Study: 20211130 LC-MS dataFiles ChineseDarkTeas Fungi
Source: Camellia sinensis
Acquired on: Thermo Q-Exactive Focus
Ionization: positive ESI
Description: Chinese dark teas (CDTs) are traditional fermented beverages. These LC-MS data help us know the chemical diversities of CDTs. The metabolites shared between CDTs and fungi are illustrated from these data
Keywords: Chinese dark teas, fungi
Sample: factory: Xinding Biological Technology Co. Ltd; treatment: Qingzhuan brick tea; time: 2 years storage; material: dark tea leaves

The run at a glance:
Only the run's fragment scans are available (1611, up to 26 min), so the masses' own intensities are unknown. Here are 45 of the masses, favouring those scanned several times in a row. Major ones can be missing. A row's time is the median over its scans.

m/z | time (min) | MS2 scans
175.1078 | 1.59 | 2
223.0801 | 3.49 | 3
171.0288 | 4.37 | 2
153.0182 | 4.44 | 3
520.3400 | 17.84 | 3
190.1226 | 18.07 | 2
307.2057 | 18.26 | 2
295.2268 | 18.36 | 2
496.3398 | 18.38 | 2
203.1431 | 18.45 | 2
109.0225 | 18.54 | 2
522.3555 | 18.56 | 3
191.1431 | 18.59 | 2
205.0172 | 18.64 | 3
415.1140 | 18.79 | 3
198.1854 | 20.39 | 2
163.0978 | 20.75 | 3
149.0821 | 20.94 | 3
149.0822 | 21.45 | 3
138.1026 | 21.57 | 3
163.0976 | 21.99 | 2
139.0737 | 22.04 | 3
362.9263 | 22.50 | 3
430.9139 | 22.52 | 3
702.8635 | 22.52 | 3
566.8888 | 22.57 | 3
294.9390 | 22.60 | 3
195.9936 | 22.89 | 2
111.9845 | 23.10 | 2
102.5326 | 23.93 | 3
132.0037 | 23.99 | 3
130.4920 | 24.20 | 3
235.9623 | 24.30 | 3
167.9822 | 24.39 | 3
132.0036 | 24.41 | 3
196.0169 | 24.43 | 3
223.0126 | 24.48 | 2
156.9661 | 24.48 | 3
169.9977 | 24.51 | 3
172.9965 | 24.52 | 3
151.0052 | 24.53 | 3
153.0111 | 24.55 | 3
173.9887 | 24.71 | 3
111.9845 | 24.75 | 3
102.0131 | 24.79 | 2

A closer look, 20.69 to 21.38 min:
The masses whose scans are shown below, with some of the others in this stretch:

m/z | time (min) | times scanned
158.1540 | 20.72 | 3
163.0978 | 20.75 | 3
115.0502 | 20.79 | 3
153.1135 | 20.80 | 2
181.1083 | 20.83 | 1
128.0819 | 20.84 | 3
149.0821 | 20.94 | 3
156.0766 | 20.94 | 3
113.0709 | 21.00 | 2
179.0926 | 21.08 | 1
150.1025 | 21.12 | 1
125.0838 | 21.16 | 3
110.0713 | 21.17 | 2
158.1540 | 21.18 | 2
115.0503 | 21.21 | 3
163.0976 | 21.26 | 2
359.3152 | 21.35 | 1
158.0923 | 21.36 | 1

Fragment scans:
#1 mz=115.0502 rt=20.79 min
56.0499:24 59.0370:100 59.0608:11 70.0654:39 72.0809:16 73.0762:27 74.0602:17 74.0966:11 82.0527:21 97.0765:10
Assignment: Tentative composition C4H7N2O2+. Confidence 0.62.
Peaks: 56.0499 = C3H6N+ (CHNO2 lost); 59.0608 = C2H7N2+ (C2O2 lost)

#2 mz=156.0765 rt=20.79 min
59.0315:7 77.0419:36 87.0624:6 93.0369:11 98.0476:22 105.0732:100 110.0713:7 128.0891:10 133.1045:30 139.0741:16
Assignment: Tentative composition C6H10N3O2+. A better scan would help confirm this. Much of the strong signal is not assigned to this ion.

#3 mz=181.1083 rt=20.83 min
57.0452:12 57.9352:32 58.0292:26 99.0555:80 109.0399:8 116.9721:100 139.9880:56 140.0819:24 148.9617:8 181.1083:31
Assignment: The ion is C8H13N4O+. This ion alone may not settle the call. Much of the strong signal is not assigned to this ion.

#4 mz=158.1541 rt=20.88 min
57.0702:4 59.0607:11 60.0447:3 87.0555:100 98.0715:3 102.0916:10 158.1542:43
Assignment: C9H20NO+; most likely C9H19NO as [M+H]+. No structure assigned. Much of the strong signal is not assigned to this ion.

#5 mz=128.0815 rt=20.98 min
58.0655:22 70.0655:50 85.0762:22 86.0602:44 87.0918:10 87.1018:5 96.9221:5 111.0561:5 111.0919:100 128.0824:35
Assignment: Tentative composition C5H10N3O+. Confidence 0.80.
Peaks: 58.0655 = C3H8N+ (C2H2N2O lost); 70.0655 = C4H8N+ (CH2N2O lost); 85.0762 = C4H9N2+ (HNCO lost); 86.0602 = C4H8NO+ (CH2N2 lost); 111.0561 = C5H7N2O+ (NH3 lost); 128.0824 = C5H10N3O+ precursor

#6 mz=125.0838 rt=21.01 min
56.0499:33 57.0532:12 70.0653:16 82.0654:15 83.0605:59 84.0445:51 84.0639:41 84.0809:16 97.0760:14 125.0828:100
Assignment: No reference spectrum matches. No confident formula. Fragments with one fitting formula: 97.0760 C5H9N2+, 84.0809 C5H10N+, 84.0445 C4H6NO+, 83.0605 C4H7N2+, 82.0654 C5H8N+, 70.0653 C4H8N+, 56.0499 C3H6N+.

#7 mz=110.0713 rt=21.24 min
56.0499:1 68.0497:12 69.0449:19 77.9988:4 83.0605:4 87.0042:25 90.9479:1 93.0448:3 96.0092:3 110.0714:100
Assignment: Tentative composition C5H8N3+. Confidence 0.76.
Peaks: 68.0497 = C4H6N+ (CH2N2 lost); 69.0449 = C3H5N2+ (C2H3N lost); 83.0605 = C4H7N2+ (HCN lost); 93.0448 = C5H5N2+ (NH3 lost); 110.0714 = C5H8N3+ precursor

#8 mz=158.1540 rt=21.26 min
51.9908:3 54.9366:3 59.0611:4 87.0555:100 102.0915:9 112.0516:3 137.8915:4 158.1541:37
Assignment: Tentative composition C9H20NO+. A better scan would help confirm this. Much of the strong signal is not assigned to this ion.

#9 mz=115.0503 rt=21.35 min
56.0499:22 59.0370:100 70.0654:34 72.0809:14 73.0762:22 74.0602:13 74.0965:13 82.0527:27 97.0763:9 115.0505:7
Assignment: Tentative composition C4H7N2O2+.

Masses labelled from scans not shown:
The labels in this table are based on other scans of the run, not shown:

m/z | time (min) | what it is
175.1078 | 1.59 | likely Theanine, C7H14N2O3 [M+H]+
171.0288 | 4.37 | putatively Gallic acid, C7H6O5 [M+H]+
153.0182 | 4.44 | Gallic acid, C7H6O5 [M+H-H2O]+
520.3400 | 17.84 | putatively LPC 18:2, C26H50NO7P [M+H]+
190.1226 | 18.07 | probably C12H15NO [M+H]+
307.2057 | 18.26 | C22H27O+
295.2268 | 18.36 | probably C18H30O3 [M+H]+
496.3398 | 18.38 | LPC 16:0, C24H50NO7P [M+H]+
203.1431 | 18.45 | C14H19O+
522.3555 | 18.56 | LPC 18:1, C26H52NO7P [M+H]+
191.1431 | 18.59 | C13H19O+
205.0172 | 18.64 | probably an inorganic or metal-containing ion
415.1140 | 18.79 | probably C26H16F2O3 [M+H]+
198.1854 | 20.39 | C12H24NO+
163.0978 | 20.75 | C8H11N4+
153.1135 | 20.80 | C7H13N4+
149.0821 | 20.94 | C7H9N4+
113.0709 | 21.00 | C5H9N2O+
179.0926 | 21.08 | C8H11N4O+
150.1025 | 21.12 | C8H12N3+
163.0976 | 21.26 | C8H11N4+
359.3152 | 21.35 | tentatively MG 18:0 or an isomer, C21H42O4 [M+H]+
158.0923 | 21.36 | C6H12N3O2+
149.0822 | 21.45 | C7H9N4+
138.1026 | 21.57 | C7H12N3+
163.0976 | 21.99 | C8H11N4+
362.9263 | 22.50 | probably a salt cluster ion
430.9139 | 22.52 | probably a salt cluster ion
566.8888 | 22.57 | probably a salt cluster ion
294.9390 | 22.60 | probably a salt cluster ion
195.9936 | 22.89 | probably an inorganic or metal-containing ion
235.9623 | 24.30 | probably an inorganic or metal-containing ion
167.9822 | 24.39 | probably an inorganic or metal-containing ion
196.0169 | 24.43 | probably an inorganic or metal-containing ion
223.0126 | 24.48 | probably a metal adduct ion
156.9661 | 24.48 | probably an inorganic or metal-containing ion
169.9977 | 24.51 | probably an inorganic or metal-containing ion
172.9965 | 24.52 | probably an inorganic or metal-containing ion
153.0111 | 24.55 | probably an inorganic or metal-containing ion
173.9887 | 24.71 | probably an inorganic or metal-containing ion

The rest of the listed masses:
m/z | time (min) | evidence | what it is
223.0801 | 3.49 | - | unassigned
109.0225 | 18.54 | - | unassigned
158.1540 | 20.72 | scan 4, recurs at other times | probably C9H19NO [M+H]+ (the spectrum may be mixed) (perhaps background, or a peak's tail)
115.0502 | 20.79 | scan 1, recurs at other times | tentatively C4H7N2O2+ (perhaps background, or a peak's tail)
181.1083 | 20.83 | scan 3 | probably C8H13N4O+ (the spectrum may be mixed)
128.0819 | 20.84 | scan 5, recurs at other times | tentatively C5H10N3O+ (perhaps background, or a peak's tail)
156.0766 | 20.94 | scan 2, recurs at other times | tentatively C6H10N3O2+ (the spectrum may be mixed) (perhaps background, or a peak's tail)
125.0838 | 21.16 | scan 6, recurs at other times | unassigned (perhaps background, or a peak's tail)
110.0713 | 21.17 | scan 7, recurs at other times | tentatively C5H8N3+ (perhaps background, or a peak's tail)
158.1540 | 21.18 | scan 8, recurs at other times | tentatively C9H20NO+ (the spectrum may be mixed) (perhaps background, or a peak's tail)
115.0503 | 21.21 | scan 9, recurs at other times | tentatively C4H7N2O2+ (perhaps background, or a peak's tail)
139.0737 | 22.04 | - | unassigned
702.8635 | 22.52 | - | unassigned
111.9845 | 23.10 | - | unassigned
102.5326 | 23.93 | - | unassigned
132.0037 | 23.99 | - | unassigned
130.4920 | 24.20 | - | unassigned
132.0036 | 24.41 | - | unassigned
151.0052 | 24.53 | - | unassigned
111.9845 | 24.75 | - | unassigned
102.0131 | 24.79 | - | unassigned